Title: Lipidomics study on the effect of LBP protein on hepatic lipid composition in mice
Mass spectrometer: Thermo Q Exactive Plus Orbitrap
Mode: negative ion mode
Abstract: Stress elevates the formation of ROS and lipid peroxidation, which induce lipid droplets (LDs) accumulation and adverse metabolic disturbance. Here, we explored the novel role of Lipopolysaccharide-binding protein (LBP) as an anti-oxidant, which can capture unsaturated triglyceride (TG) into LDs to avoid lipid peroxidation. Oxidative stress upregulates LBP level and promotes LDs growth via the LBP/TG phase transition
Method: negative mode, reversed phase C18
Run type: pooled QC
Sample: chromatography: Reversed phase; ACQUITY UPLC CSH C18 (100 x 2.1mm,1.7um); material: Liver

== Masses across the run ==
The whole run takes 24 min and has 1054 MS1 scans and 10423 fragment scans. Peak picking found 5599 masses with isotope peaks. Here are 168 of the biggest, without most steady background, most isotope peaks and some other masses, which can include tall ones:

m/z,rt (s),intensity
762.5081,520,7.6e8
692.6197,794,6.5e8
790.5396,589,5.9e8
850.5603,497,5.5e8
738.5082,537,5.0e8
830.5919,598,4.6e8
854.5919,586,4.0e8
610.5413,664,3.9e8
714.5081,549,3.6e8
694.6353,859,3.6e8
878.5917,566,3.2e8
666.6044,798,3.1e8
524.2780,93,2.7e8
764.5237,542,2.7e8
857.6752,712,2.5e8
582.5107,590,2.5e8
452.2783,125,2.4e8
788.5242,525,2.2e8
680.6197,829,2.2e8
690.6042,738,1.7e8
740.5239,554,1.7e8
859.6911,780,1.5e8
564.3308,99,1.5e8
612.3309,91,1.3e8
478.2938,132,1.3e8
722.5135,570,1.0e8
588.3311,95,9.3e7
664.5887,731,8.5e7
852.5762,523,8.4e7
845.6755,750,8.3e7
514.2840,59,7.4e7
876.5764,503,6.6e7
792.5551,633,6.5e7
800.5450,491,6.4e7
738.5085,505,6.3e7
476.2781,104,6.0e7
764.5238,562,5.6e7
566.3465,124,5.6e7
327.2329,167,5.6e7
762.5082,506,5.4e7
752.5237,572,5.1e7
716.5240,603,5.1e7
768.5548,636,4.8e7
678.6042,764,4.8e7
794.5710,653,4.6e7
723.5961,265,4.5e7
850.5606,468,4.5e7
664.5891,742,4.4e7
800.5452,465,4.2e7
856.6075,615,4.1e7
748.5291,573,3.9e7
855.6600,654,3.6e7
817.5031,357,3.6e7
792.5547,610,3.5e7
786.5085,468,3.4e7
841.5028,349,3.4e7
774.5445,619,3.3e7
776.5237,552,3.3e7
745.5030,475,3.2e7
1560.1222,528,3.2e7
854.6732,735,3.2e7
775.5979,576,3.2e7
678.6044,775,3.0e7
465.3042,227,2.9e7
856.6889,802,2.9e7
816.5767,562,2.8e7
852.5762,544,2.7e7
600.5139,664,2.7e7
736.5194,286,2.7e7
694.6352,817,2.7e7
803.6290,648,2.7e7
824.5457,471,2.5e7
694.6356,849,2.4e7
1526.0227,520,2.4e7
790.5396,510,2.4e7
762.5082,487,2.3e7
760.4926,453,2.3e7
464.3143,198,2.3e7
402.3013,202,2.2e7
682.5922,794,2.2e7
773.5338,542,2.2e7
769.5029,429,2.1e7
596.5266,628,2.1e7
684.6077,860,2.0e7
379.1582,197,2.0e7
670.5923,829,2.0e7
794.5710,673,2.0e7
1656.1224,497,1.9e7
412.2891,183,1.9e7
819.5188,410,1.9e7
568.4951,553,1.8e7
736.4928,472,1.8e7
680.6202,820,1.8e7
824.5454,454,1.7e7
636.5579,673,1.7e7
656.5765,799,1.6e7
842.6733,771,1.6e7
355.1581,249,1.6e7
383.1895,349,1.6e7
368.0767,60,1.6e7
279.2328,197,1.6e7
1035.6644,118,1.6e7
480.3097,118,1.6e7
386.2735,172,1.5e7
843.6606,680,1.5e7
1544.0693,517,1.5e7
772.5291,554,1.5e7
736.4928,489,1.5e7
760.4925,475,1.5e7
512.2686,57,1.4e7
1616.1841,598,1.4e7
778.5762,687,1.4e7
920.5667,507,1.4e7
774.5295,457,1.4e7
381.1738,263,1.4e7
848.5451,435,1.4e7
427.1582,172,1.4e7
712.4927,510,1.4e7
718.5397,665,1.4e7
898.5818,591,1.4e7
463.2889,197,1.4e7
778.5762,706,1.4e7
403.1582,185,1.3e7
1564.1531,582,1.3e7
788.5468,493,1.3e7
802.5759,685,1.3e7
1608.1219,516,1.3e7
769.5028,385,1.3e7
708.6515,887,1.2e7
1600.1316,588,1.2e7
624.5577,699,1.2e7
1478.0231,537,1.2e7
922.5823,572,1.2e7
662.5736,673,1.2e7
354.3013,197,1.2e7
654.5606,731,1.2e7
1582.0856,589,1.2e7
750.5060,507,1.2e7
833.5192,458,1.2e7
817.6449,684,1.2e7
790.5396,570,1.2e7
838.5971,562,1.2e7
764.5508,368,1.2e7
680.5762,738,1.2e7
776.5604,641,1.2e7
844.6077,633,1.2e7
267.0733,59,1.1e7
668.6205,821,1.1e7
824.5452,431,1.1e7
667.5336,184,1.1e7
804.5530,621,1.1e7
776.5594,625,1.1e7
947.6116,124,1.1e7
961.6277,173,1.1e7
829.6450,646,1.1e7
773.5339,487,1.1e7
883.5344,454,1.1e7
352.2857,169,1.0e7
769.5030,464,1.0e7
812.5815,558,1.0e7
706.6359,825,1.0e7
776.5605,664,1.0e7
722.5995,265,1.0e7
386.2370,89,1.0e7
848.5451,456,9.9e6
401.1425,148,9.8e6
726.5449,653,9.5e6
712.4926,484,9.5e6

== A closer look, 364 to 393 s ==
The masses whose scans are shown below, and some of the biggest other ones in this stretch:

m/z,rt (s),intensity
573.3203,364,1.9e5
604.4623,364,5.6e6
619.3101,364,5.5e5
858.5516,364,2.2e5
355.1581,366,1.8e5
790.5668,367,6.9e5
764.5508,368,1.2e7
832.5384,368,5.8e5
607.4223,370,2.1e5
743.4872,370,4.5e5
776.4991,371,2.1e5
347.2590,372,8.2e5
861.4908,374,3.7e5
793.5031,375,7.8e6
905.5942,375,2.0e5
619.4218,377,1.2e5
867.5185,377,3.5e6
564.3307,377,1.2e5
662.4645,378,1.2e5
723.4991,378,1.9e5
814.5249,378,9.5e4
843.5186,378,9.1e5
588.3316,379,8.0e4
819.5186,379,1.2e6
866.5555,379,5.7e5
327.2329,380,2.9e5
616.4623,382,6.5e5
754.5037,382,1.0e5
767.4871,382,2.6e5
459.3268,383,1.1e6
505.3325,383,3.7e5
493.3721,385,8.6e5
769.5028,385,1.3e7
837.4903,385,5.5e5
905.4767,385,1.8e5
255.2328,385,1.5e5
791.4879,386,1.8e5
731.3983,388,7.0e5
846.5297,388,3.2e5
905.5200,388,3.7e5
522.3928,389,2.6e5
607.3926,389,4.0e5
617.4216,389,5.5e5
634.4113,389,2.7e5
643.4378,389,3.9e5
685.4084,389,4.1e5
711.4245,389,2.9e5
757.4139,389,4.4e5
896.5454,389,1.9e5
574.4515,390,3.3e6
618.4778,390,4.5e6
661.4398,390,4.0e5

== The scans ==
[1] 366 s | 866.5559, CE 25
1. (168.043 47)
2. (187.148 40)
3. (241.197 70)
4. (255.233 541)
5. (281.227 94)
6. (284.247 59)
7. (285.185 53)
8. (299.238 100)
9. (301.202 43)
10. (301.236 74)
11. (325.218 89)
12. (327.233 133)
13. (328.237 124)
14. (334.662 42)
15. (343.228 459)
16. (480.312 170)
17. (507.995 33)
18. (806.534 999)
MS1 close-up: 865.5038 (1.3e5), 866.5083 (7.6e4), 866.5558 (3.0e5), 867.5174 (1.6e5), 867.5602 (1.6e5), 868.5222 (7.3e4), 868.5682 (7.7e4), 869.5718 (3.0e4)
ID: [M+HCOO]- of PC 38:6;O, C46H80NO9P.
Annotated peaks: 168.043 C4H11NO4P-; 187.148 C14H19-; 241.197 C18H25-; 255.233 C16H31O2-; 281.227 C21H29-; 285.185 C19H25O2-; 299.238 C21H31O-; 301.202 C16H29O5-; 327.233 C22H31O2-; 343.228 C22H31O3-; 480.312 C30H42NO4-; 806.534 C45H77NO9P- loss of C2H4O2

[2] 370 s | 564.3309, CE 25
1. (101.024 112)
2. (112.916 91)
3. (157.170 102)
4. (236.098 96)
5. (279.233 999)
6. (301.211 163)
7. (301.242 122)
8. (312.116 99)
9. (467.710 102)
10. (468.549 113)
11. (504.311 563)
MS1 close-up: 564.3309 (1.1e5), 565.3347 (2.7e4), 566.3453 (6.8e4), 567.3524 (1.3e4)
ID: [M+HCOO]- of LPC 18:2, C26H50NO7P (rule-based lipid annotation). The chain is known only by its carbons and double bonds.
Annotated peaks: 101.024 C4H5O3-; 279.233 C18H31O2-; 301.242 C20H31NO-•

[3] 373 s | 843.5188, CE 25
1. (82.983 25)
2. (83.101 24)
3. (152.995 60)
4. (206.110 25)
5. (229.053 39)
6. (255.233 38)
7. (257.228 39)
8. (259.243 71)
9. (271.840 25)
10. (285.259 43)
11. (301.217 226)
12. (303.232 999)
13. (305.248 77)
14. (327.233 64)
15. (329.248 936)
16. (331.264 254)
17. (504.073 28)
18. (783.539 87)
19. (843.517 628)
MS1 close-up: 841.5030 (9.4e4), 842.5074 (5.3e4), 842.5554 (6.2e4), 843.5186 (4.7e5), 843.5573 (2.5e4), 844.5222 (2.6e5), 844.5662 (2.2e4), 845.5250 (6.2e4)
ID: The fragments point to phosphatidylglycerol (or its isomer BMP): PG 20:4_22:5, C48H77O10P, [M-H]-. Chain lengths come from the fragments; sn-positions and double-bond positions are open.
Annotated peaks: 152.995 C3H6O5P-; 259.243 C19H31-; 285.259 C21H33-; 301.217 C20H29O2-; 303.232 C20H31O2-; 305.248 C20H33O2-; 327.233 C22H31O2-; 329.248 C22H33O2-; 331.264 C22H35O2-; 843.517 C48H76O10P- precursor

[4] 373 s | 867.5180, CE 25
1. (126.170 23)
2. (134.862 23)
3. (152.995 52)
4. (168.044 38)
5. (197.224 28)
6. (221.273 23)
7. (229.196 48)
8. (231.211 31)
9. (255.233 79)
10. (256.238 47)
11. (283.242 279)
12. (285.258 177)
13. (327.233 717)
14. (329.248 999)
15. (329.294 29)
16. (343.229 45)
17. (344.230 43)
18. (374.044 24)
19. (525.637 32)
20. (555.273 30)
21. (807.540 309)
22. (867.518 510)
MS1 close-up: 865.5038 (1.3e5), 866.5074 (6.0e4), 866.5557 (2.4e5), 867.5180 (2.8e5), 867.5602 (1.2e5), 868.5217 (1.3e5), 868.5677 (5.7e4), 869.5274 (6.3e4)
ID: The fragments point to phosphatidylglycerol (or its isomer BMP): PG 22:5_22:6, C50H77O10P, [M-H]-. Double-bond positions are not determined.
Annotated peaks: 152.995 C3H6O5P-; 229.196 C17H25-; 255.233 C16H31O2-; 283.242 C21H31-; 285.258 C21H33-; 327.233 C22H31O2-; 329.248 C22H33O2-; 867.518 C50H76O10P- precursor

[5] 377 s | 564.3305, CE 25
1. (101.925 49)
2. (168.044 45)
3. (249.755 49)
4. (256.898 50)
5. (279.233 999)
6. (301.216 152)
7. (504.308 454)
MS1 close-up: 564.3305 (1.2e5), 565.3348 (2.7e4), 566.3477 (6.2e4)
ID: Fragments are those of a lysophosphatidylcholine. Mass fits LPC 18:2, C26H50NO7P, as [M+HCOO]-. Double-bond position and branching are not determined.
Annotated peaks: 168.044 C4H11NO4P-; 279.233 C18H31O2-; 504.308 C25H47NO7P- loss of C2H4O2

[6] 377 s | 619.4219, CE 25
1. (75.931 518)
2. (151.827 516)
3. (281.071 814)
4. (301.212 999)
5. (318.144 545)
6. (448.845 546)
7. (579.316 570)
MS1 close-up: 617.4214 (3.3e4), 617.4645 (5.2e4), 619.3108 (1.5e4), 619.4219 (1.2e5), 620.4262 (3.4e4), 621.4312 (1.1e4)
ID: Ion formula probably C36H59O8-. This scan alone may not settle the call. Some main peaks are unassigned, so the spectrum may be mixed.

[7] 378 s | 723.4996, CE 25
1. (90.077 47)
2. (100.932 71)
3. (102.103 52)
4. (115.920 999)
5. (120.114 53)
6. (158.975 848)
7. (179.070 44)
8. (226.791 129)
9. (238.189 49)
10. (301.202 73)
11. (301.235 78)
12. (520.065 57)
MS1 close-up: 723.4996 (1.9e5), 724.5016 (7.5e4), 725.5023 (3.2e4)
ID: No formula scored well. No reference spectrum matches.

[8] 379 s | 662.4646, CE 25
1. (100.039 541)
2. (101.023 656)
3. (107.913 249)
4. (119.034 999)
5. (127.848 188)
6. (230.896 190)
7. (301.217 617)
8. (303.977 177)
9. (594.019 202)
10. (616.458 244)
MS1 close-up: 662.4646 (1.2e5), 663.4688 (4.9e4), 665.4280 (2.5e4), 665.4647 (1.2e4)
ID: Ion formula probably C38H64NO8-.

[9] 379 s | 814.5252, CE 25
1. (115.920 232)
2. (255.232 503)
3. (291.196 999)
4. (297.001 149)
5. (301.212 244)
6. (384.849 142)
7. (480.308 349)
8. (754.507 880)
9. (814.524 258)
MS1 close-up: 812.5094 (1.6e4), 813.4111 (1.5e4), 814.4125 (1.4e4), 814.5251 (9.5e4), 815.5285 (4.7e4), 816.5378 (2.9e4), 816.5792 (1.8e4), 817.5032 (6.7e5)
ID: Probably PC 34:4;O, C42H76NO9P, as [M+HCOO]-.
Annotated peaks: 255.232 C16H31O2-; 291.196 C18H27O3-; 297.001 C8H10O10P-; 480.308 C23H47NO7P-; 814.524 C43H77NO11P- precursor

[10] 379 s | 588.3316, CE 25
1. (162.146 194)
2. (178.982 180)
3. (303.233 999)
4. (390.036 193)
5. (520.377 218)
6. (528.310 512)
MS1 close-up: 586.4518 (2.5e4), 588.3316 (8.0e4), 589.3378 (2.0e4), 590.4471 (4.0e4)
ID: LPC 20:4, C28H50NO7P, [M+HCOO]-; lysophosphatidylcholine by its class-specific fragments.
Annotated peaks: 303.233 C20H31O2-; 528.310 C27H47NO7P- loss of C2H4O2

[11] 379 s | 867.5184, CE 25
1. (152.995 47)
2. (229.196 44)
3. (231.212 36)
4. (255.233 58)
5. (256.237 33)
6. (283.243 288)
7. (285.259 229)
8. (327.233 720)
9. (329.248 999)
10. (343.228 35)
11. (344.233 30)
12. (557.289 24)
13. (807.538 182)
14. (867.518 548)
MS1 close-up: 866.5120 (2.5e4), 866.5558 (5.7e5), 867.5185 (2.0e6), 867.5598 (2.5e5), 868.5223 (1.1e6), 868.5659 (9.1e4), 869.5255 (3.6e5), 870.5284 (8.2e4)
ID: phosphatidylglycerol (or its isomer BMP); PG 22:5_22:6; C50H77O10P; [M-H]-.
Annotated peaks: 152.995 C3H6O5P-; 229.196 C17H25-; 255.233 C16H31O2-; 283.243 C21H31-; 285.259 C21H33-; 327.233 C22H31O2-; 329.248 C22H33O2-; 867.518 C50H76O10P- precursor

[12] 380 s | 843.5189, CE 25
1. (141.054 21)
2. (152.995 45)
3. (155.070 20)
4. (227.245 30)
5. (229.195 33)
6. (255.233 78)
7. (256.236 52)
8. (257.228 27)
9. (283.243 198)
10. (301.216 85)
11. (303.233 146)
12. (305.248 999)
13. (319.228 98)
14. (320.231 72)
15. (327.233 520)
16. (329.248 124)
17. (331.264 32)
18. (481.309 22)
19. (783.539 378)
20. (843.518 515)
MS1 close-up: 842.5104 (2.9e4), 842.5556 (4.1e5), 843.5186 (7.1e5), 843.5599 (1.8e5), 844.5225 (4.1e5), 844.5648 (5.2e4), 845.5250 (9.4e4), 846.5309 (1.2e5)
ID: Lipid: PG 20:3_22:6 (C48H77O10P, [M-H]-). Chain lengths come from the fragments; sn-positions and double-bond positions are open.
Annotated peaks: 152.995 C3H6O5P-; 255.233 C16H31O2-; 283.243 C21H31-; 303.233 C20H31O2-; 305.248 C20H33O2-; 319.228 C20H31O3-; 327.233 C22H31O2-; 329.248 C22H33O2-; 843.518 C48H76O10P- precursor

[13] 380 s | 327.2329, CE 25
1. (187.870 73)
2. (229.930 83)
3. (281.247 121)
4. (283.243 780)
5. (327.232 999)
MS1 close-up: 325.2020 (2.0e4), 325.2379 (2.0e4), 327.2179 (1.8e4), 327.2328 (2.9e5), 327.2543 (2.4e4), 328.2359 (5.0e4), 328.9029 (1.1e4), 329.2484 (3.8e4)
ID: Composition C22H31O2-; not identified further. May be an in-source fragment.
Annotated peaks: 283.243 C21H31- loss of CO2; 327.232 C22H31O2- precursor

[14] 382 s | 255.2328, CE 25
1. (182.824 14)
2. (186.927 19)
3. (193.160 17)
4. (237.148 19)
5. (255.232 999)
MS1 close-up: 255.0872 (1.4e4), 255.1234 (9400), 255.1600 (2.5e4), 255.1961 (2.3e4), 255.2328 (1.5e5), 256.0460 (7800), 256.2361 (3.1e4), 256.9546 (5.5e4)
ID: Ion formula probably C16H31O2-. May be an in-source fragment.

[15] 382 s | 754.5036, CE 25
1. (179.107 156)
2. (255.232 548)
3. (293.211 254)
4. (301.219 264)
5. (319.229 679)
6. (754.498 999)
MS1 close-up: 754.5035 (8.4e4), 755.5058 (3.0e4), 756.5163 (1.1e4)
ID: Likely formula C41H74NO9P ([M-H]-, ion C41H73NO9P-). Class: Glycerophospholipids.
Annotated peaks: 179.107 C11H15O2-; 255.232 C16H31O2-; 293.211 C18H29O3-; 319.229 C20H31O3-; 754.498 C41H73NO9P- precursor

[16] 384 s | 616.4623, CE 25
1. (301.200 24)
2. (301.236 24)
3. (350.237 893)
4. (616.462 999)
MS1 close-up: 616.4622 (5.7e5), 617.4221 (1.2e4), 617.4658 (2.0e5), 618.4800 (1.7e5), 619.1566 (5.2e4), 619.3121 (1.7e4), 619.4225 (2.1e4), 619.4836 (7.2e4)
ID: Ranked ion formulas (unconfirmed): C34H66NO6S- 0.31. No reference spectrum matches.

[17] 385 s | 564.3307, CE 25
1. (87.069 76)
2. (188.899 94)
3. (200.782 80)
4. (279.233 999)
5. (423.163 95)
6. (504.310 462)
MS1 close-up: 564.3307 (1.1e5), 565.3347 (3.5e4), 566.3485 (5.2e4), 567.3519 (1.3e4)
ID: Lipid: LPC 18:2 (C26H50NO7P, [M+HCOO]-). Double-bond position and branching are not determined.
Annotated peaks: 279.233 C18H31O2-; 504.310 C25H47NO7P- loss of C2H4O2

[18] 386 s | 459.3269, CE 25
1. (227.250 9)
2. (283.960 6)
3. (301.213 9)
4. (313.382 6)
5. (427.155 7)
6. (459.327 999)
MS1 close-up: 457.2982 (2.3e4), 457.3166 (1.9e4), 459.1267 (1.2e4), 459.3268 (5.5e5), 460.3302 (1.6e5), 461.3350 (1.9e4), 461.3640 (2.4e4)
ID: Ion formula probably C32H43O2-. This ion alone may not settle the call.

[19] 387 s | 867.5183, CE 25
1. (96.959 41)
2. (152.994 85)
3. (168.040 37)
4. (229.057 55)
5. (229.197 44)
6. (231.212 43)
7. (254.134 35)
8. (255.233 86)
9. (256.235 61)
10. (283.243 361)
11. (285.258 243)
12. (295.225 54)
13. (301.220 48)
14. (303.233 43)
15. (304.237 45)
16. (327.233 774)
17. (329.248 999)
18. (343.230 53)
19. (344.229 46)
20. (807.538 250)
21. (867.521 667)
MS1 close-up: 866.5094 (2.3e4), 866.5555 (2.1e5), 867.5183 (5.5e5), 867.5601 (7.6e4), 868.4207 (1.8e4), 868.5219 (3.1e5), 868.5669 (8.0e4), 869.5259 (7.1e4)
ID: The fragments point to phosphatidylglycerol (or its isomer BMP): PG 22:5_22:6, C50H77O10P, [M-H]-. Double-bond positions are not determined.
Annotated peaks: 231.212 C17H27-; 255.233 C16H31O2-; 283.243 C21H31-; 285.258 C21H33-; 303.233 C20H31O2-; 327.233 C22H31O2-; 329.248 C22H33O2-; 867.521 C50H76O10P- precursor

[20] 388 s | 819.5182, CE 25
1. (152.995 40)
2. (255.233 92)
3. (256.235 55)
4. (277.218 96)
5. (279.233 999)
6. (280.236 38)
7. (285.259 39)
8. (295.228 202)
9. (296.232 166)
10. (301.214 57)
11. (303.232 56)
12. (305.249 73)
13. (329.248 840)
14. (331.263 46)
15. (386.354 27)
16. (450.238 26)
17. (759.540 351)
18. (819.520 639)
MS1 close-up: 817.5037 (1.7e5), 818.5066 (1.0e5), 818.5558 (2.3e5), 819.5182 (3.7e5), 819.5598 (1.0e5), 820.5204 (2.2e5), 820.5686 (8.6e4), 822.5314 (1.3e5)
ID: [M-H]- of PG 18:2_22:5, C46H77O10P (rule-based lipid annotation). Double-bond positions are not determined.
Annotated peaks: 255.233 C16H31O2-; 277.218 C18H29O2-; 279.233 C18H31O2-; 295.228 C18H31O3-; 303.232 C20H31O2-; 305.249 C20H33O2-; 329.248 C22H33O2-; 331.263 C22H35O2-; 819.520 C46H76O10P- precursor

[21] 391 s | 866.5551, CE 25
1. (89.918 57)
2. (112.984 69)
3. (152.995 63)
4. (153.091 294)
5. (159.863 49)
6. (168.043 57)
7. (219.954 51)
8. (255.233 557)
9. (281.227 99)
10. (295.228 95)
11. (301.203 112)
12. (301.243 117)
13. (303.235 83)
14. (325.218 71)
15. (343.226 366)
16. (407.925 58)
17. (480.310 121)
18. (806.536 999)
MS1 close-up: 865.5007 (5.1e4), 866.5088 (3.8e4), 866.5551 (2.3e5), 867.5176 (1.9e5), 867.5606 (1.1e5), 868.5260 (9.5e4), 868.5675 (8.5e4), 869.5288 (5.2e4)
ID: [M+HCOO]- of PC 38:6;O, C46H80NO9P.
Annotated peaks: 152.995 C3H6O5P-; 153.091 C9H13O2-; 168.043 C4H11NO4P-; 255.233 C16H31O2-; 281.227 C21H29-; 295.228 C18H31O3-; 301.203 C16H29O5-; 325.218 C22H29O2-; 480.310 C23H47NO7P-; 806.536 C45H77NO9P- loss of C2H4O2

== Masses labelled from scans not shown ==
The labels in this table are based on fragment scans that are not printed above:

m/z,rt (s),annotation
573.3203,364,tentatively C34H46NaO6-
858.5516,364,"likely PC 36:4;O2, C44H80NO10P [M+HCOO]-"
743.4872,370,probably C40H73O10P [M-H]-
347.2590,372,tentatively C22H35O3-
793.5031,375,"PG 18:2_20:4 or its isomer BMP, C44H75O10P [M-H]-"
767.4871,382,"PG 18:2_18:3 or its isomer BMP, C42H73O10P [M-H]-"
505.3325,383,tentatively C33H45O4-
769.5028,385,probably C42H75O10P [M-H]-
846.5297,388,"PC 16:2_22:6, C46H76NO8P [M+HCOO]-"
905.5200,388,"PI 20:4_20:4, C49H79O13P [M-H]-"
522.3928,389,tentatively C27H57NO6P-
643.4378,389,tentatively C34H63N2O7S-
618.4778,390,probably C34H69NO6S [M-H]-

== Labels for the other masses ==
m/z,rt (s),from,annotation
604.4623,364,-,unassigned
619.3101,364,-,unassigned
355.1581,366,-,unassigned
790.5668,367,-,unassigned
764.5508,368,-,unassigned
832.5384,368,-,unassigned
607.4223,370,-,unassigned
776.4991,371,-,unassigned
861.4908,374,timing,probably [M-H+HCOONa]- of the molecule that gives 793.5031 (PG 18:2_20:4 or its isomer BMP)
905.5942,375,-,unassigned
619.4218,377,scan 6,tentatively C36H59O8- (the spectrum may be mixed)
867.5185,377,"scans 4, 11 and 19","PG 22:5_22:6 or its isomer BMP, C50H77O10P [M-H]-"
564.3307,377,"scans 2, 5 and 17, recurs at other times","LPC 18:2, C26H50NO7P [M+HCOO]- (perhaps background, or a peak's tail)"
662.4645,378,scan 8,tentatively C38H64NO8-
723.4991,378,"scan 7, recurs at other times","unassigned (perhaps background, or a peak's tail)"
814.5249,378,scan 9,"likely PC 34:4;O, C42H76NO9P [M+HCOO]-"
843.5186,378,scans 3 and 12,"PG 20:4_22:5 or its isomer BMP, C48H77O10P [M-H]-"
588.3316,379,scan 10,"LPC 20:4, C28H50NO7P [M+HCOO]-"
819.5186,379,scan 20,"PG 18:2_22:5 or its isomer BMP, C46H77O10P [M-H]-"
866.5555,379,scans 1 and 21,"PC 38:6;O, C46H80NO9P [M+HCOO]-"
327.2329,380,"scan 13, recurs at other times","C22H31O2- (perhaps background, or a peak's tail)"
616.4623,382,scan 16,unassigned
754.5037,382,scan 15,probably C41H74NO9P [M-H]-
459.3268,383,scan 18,tentatively C32H43O2-
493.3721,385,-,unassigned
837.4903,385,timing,probably [M-H+HCOONa]- of the molecule that gives 769.5028 (C42H75O10P)
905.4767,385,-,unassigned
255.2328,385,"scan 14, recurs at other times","tentatively C16H31O2- (perhaps background, or a peak's tail)"
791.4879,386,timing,probably [M+Na-2H]- of the molecule that gives 769.5028 (C42H75O10P)
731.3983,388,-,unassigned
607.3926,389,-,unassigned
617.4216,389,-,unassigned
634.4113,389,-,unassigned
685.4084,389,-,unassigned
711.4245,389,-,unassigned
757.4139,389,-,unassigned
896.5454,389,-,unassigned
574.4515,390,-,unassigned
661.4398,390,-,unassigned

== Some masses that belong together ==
- At 375 s, 2 masses probably come from one molecule, PG 18:2_20:4 or its isomer BMP (C44H75O10P): 793.5031 [M-H]- and 861.4908 [M-H+HCOONa]-.
- At 385 s, 3 masses probably come from one molecule, C42H75O10P: 769.5028 [M-H]-, 791.4879 [M+Na-2H]- and 837.4903 [M-H+HCOONa]-.